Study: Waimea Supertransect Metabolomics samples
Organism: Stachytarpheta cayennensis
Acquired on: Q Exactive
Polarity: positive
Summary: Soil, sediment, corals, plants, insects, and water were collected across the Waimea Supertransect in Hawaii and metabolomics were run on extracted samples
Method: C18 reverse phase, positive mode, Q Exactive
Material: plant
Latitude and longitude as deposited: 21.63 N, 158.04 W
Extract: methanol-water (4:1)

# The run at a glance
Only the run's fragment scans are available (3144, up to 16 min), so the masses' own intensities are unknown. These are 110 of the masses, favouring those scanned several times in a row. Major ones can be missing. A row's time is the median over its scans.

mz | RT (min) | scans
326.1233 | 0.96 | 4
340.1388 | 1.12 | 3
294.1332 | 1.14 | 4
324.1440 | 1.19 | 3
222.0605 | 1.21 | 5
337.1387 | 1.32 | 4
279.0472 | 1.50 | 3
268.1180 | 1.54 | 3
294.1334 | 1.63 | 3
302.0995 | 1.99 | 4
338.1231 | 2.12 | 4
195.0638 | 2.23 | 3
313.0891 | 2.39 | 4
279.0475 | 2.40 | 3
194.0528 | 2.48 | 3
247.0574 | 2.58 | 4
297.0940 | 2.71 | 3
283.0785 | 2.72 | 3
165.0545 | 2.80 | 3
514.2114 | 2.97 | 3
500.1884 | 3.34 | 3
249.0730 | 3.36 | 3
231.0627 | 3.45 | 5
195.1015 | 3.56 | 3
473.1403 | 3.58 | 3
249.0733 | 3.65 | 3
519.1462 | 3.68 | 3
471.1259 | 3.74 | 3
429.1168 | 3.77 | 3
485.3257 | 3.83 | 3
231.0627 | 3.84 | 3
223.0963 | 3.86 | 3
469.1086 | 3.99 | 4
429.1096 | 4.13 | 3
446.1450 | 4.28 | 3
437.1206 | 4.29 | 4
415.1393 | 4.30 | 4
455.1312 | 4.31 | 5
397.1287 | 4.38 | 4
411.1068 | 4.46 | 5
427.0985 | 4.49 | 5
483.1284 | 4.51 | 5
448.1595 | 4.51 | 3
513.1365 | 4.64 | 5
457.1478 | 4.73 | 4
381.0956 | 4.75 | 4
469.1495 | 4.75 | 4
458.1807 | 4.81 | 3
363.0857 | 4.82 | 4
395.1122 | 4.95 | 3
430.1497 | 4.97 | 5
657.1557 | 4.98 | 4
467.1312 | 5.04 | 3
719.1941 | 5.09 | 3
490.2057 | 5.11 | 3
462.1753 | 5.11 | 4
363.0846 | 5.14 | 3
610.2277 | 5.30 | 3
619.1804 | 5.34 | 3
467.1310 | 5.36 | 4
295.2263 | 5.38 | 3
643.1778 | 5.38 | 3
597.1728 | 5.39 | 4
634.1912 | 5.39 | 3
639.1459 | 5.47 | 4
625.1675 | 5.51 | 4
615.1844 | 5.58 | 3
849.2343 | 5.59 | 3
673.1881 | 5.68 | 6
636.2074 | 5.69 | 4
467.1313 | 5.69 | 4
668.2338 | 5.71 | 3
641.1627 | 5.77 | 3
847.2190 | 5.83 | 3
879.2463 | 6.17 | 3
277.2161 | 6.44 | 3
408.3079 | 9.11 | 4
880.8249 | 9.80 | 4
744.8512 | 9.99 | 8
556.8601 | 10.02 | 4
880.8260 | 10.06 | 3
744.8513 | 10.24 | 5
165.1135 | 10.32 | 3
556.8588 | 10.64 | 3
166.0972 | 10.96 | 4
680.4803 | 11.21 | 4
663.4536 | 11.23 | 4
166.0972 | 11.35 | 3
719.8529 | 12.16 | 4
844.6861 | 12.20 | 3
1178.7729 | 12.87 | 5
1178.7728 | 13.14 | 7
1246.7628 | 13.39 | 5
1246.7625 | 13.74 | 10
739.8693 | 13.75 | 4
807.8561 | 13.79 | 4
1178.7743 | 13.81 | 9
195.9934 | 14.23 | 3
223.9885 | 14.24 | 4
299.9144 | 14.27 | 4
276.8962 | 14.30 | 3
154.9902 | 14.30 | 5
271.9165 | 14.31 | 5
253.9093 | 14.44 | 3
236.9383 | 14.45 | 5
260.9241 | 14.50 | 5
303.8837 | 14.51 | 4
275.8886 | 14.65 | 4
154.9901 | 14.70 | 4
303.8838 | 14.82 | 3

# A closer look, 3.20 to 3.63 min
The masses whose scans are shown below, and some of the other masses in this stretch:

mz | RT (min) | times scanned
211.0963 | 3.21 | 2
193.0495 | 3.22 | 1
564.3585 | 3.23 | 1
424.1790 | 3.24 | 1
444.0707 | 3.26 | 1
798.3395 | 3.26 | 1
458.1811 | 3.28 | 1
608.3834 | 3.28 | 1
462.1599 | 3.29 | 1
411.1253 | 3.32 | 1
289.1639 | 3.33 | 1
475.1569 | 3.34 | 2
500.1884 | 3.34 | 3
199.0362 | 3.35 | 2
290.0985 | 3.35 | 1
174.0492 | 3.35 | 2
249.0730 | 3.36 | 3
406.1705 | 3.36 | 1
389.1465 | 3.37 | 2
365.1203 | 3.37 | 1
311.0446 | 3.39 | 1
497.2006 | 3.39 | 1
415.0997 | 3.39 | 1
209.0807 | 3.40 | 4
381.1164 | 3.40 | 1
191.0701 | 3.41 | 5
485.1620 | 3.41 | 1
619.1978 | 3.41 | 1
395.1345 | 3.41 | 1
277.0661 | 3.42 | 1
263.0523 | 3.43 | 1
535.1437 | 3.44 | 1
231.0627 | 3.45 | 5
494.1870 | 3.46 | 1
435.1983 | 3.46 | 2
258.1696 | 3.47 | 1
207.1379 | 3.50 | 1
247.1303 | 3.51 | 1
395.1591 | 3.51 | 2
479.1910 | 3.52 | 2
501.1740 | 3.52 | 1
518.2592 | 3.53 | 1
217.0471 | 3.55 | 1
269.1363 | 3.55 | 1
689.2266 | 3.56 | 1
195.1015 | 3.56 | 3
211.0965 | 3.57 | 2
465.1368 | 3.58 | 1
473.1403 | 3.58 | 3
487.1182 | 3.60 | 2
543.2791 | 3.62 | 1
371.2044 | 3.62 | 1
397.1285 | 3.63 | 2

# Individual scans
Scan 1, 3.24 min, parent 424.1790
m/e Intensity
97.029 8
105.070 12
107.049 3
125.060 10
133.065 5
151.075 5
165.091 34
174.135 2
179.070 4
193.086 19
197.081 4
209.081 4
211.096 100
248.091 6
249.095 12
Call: Ion formula probably C17H30NO11+.
Peak formulas, by exact mass:
211.096: C11H15O4+
197.081: C10H13O4+
193.086: C11H13O3+
165.091: C10H13O2+
151.075: C9H11O2+
133.065: C9H9O+
125.060: C7H9O2+
105.070: C8H9+
97.029: C5H5O2+

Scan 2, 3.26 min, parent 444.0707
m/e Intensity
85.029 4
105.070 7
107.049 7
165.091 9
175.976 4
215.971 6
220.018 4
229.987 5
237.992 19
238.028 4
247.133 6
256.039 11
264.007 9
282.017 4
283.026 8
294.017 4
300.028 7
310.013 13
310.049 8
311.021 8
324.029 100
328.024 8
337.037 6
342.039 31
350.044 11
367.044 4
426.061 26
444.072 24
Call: Likely iron adduct ion: FeC17H24O10+.

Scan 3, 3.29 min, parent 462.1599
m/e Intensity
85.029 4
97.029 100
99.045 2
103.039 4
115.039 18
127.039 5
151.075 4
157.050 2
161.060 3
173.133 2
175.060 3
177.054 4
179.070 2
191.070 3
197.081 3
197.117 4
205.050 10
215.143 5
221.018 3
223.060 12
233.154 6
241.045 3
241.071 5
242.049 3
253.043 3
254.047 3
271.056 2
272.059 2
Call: Ion formula probably C19H28NO12+.
Peak formulas, by exact mass:
241.071: C11H13O6+
233.154: C15H21O2+
223.060: C11H11O5+
215.143: C15H19O+
205.050: C11H9O4+
197.117: C11H17O3+
127.039: C6H7O3+
115.039: C5H7O3+
97.029: C5H5O2+

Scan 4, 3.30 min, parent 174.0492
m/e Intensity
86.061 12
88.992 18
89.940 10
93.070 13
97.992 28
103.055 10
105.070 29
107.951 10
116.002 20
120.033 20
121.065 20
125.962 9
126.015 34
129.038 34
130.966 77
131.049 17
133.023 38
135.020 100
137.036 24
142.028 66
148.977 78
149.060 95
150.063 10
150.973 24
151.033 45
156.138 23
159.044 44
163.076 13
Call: By mass alone: 103.055 C8H7+. Formula: undetermined. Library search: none.

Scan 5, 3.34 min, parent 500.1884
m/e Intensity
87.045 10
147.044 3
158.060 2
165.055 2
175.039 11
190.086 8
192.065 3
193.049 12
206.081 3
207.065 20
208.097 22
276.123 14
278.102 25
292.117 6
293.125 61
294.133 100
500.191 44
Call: Ion formula probably C24H31NNaO9+. This ion alone may not settle the call.
Peak formulas, by exact mass:
500.191: precursor
294.133: C15H20NO5+
293.125: C15H19NO5+•
292.117: C15H18NO5+
278.102: C14H16NO5+
276.123: C15H18NO4+
208.097: C11H14NO3+
207.065: C11H11O4+
193.049: C10H9O4+
190.086: C11H12NO2+
175.039: C10H7O3+
87.045: C4H7O2+

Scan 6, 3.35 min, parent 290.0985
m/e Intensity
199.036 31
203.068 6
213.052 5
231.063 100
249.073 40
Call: Ion formula probably C13H17NNaO5+. This ion alone may not settle the call.
Peak formulas, by exact mass:
249.073: C11H14NaO5+ loss of C2H3N
231.063: C11H12NaO4+ loss of C2H5NO
213.052: C11H10NaO3+ loss of C2H7NO2
203.068: C10H12NaO3+ loss of C3H5NO2
199.036: C10H8NaO3+ loss of C3H9NO2

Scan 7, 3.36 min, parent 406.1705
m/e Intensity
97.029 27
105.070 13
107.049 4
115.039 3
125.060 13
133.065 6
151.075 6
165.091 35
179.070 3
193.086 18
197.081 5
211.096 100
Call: C17H28NO10+; most likely C17H24O10 as [M+NH4]+. No structure assigned. Likely class: Prenol lipids.
Peak formulas, by exact mass:
211.096: C11H15O4+
197.081: C10H13O4+
193.086: C11H13O3+
165.091: C10H13O2+
151.075: C9H11O2+
133.065: C9H9O+
125.060: C7H9O2+
105.070: C8H9+
97.029: C5H5O2+

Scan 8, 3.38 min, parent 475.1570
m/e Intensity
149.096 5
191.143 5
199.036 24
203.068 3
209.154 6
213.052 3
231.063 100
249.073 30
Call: Composition C22H28NaO10+; not identified further.
Peak formulas, by exact mass:
249.073: C11H14NaO5+
231.063: C11H12NaO4+
209.154: C13H21O2+
199.036: C10H8NaO3+
191.143: C13H19O+
149.096: C10H13O+

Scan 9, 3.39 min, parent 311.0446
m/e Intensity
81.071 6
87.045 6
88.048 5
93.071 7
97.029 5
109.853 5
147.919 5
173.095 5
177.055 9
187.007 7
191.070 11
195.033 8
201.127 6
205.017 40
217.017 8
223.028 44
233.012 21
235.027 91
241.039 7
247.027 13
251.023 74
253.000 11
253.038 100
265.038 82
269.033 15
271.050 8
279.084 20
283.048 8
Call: Likely metal adduct ion.

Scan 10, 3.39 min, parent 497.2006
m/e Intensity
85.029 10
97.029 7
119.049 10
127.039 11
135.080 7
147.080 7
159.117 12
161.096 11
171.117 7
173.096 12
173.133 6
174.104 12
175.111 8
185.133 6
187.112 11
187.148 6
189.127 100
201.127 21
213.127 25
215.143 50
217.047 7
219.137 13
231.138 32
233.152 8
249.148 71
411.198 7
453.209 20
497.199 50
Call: Neutral losses: C12H20O10 to 173.096. By mass alone: 173.133 C13H17+, 171.117 C13H15+, 127.039 C6H7O3+, 97.029 C5H5O2+, 85.029 C4H5O2+. Formula: undetermined. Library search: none.

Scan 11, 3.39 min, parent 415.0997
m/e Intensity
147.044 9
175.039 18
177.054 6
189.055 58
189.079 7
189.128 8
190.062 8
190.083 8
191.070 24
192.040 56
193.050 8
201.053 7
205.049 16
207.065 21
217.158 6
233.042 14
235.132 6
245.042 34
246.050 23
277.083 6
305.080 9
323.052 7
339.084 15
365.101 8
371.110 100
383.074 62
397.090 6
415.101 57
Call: C19H20NaO9+; most likely C19H20O9 as [M+Na]+. No structure assigned.
Peak formulas, by exact mass:
415.101: precursor
397.090: C19H18NaO8+ loss of H2O
383.074: C18H16NaO8+ loss of CH4O
371.110: C18H20NaO7+ loss of CO2
339.084: C17H16NaO6+ loss of C2H4O3
323.052: C16H12NaO6+ loss of C3H8O3
305.080: C17H14NaO4+
277.083: C16H14NaO3+
246.050: C11H11NaO5+•
245.042: C11H10NaO5+
233.042: C10H10NaO5+
207.065: C11H11O4+
205.049: C11H9O4+
201.053: C10H10NaO3+
193.050: C10H9O4+
192.040: C8H9NaO4+•
191.070: C11H11O3+
189.128: C13H17O+
189.055: C11H9O3+
177.054: C10H9O3+
175.039: C10H7O3+
147.044: C9H7O2+

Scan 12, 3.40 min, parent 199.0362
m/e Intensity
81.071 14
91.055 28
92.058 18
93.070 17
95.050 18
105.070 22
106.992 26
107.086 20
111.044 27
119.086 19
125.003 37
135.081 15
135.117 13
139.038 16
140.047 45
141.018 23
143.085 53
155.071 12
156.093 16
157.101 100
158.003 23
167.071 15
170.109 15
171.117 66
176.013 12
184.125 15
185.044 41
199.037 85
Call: Ion formula probably C10H8NaO3+. May be an in-source fragment.

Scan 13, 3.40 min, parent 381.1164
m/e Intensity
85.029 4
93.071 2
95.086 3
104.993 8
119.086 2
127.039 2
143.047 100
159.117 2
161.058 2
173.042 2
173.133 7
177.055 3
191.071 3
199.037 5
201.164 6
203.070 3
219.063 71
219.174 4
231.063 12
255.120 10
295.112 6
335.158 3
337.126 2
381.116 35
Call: C16H22NaO9+; most likely C16H22O9 as [M+Na]+. No structure assigned.
Peak formulas, by exact mass:
381.116: precursor
231.063: C11H12NaO4+
219.063: C10H12NaO4+
199.037: C10H8NaO3+
173.133: C13H17+
143.047: C8H8NaO+
85.029: C4H5O2+

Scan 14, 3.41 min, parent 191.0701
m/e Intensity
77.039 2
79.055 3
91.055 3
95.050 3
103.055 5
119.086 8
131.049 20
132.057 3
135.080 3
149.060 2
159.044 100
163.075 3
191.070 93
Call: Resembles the [M+H-H2O]+ spectrum of Sinapyl alcohol (COc1cc(C=CCO)cc(OC)c1O, m/z 193.0859); the precursor differs by -H2. Ion formula C11H11O3+. The link is tentative.
Peak formulas, by exact mass:
191.070: precursor
163.075: C10H11O2+ loss of CO
159.044: C10H7O2+ loss of CH4O
149.060: C9H9O2+ loss of C2H2O
135.080: C9H11O+ loss of C2O2
131.049: C9H7O+ loss of C2H4O2
119.086: C9H11+ loss of C2O3
103.055: C8H7+ loss of C3H4O3
95.050: C6H7O+ loss of C5H4O2
91.055: C7H7+
79.055: C6H7+
77.039: C6H5+

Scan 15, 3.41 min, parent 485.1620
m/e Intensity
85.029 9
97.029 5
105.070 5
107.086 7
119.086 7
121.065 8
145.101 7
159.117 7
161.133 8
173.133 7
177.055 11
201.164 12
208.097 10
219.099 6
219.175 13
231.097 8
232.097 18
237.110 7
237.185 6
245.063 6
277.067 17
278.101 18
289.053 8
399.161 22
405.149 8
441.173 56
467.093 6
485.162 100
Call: C20H30NaO12+; most likely C20H30O12 as [M+Na]+. No structure assigned.
Peak formulas, by exact mass:
485.162: precursor
441.173: C19H30NaO10+ loss of CO2
289.053: C9H14NaO9+
245.063: C8H14NaO7+
237.185: C15H25O2+
237.110: C11H18NaO4+
219.175: C15H23O+
219.099: C11H16NaO3+
201.164: C15H21+
177.055: C10H9O3+
173.133: C13H17+
161.133: C12H17+
159.117: C12H15+
145.101: C11H13+
121.065: C8H9O+
119.086: C9H11+
107.086: C8H11+
105.070: C8H9+
97.029: C5H5O2+
85.029: C4H5O2+

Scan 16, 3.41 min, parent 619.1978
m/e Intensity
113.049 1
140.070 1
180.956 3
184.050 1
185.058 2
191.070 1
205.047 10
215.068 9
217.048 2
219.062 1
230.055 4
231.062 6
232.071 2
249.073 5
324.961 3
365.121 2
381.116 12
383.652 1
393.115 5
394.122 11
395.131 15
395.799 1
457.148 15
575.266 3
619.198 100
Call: C28H36NaO14+; most likely C28H36O14 as [M+Na]+. No structure assigned.
Peak formulas, by exact mass:
619.198: precursor
457.148: C22H26NaO9+
395.131: C17H24NaO9+
381.116: C16H22NaO9+
365.121: C16H22NaO8+
249.073: C11H14NaO5+
232.071: C11H13NaO4+•
231.062: C11H12NaO4+
230.055: C11H11NaO4+•
219.062: C10H12NaO4+
217.048: C10H10NaO4+
215.068: C11H12NaO3+
205.047: C9H10NaO4+
185.058: C10H10NaO2+

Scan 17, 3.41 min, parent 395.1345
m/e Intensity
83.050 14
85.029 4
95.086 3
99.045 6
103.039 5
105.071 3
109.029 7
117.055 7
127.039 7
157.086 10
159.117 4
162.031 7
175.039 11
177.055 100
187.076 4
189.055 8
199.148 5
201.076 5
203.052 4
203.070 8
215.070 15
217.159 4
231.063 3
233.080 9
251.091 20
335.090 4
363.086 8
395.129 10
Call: Tentative formulas, best first: C20H19N4O5+, score 0.55; C19H23O9+, score 0.28. Top candidate: [M+H]+ of C20H18N4O5. Assuming C20H19N4O5+: fragment formulas: 251.091 C13H15O5+, 215.070 C13H11O3+, 203.070 C12H11O3+, 201.076 C9H13O5+, 189.055 C11H9O3+, 187.076 C12H11O2+, 177.055 C10H9O3+, 175.039 C10H7O3+, 159.117 C12H15+, 157.086 C8H13O3+, 127.039 C6H7O3+, 117.055 C5H9O3+, 109.029 C6H5O2+, 103.039 C4H7O3+, 99.045 C5H7O2+, 85.029 C4H5O2+, 83.050 C5H7O+. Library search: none.

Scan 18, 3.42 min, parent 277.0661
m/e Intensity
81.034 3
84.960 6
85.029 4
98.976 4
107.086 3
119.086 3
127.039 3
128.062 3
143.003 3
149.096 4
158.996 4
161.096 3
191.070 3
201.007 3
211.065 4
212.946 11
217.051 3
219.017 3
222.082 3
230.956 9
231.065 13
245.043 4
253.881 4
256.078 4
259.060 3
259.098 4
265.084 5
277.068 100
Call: By mass alone: 119.086 C9H11+, 107.086 C8H11+, 85.029 C4H5O2+, 81.034 C5H5O+. Formula: undetermined. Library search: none.

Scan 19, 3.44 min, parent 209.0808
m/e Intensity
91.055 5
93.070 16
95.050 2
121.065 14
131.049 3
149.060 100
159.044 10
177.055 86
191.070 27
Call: Composition C11H13O4+; not identified further.
Peak formulas, by exact mass:
191.070: C11H11O3+ loss of H2O
177.055: C10H9O3+ loss of CH4O
159.044: C10H7O2+
149.060: C9H9O2+ loss of C2H4O2
121.065: C8H9O+ loss of C3H4O3
93.070: C7H9+
91.055: C7H7+

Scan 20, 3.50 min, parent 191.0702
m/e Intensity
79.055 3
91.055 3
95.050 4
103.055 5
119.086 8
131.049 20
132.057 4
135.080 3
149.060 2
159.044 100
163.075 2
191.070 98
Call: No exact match. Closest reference: Sinapyl alcohol, COc1cc(C=CCO)cc(OC)c1O ([M+H-H2O]+ 193.0859), shifted by -2.0157 (-H2). That gives C11H11O3+. The link is tentative.
Peak formulas, by exact mass:
191.070: precursor
163.075: C10H11O2+ loss of CO
159.044: C10H7O2+ loss of CH4O
149.060: C9H9O2+ loss of C2H2O
135.080: C9H11O+ loss of C2O2
131.049: C9H7O+ loss of C2H4O2
119.086: C9H11+ loss of C2O3
103.055: C8H7+ loss of C3H4O3
95.050: C6H7O+ loss of C5H4O2
91.055: C7H7+
79.055: C6H7+

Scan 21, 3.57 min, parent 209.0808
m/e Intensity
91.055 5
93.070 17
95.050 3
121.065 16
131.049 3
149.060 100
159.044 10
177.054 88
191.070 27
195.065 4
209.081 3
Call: Composition C11H13O4+; not identified further.
Peak formulas, by exact mass:
209.081: precursor
191.070: C11H11O3+ loss of H2O
177.054: C10H9O3+ loss of CH4O
159.044: C10H7O2+
149.060: C9H9O2+ loss of C2H4O2
121.065: C8H9O+ loss of C3H4O3
93.070: C7H9+
91.055: C7H7+

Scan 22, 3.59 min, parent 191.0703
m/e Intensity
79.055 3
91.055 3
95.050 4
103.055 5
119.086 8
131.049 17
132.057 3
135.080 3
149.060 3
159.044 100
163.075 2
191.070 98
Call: Composition C11H11O3+; not identified further.
Peak formulas, by exact mass:
191.070: precursor
159.044: C10H7O2+ loss of CH4O
131.049: C9H7O+ loss of C2H4O2
119.086: C9H11+ loss of C2O3
103.055: C8H7+ loss of C3H4O3
95.050: C6H7O+ loss of C5H4O2

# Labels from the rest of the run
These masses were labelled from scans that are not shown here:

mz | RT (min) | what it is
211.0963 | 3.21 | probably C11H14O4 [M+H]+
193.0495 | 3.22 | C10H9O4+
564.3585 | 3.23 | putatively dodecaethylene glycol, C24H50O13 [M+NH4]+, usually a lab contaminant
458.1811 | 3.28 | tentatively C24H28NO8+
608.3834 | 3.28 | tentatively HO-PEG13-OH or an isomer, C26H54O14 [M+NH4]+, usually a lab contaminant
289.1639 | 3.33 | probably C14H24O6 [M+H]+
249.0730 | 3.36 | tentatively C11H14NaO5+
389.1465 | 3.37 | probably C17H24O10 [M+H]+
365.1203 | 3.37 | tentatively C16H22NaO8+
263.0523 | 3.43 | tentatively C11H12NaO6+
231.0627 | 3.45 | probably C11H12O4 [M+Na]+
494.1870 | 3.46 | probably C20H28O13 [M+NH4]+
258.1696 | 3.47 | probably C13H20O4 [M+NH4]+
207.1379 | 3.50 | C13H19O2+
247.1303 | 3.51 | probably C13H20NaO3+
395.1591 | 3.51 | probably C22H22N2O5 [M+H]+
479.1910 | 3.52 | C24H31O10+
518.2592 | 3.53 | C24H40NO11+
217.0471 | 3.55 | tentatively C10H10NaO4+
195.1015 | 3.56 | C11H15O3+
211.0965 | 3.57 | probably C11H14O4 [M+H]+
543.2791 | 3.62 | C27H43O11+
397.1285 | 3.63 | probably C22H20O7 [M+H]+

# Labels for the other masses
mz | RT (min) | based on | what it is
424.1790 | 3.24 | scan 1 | tentatively C17H30NO11+
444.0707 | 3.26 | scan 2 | probably an iron adduct ion
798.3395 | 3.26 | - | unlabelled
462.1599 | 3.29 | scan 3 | tentatively C19H28NO12+
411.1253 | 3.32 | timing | probably [M+Na]+ of the molecule that gives 406.1705 (C17H24O10)
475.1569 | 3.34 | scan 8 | C22H28NaO10+
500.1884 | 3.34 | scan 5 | tentatively C24H31NNaO9+
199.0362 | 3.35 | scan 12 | tentatively C10H8NaO3+
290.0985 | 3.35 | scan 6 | tentatively C13H17NNaO5+
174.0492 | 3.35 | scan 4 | unlabelled
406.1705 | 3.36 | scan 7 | probably C17H24O10 [M+NH4]+
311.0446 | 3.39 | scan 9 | probably a metal adduct ion
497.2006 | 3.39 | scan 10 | unlabelled
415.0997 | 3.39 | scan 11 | probably C19H20O9 [M+Na]+
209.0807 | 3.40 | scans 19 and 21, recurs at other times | C11H13O4+ (perhaps background, or a peak's tail)
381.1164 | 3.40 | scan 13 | probably C16H22O9 [M+Na]+
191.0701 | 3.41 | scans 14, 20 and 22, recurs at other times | C11H11O3+ (perhaps background, or a peak's tail)
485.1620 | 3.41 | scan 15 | probably C20H30O12 [M+Na]+
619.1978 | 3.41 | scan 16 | probably C28H36O14 [M+Na]+
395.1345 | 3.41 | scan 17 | unlabelled
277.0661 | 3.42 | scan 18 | unlabelled
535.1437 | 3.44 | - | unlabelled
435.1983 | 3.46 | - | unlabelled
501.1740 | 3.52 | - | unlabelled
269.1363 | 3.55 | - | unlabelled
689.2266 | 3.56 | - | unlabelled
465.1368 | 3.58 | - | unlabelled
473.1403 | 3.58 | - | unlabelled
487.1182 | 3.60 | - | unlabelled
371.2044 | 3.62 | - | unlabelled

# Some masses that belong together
- At 3.36 min, 2 masses probably come from one molecule, C17H24O10: 406.1705 [M+NH4]+ and 411.1253 [M+Na]+.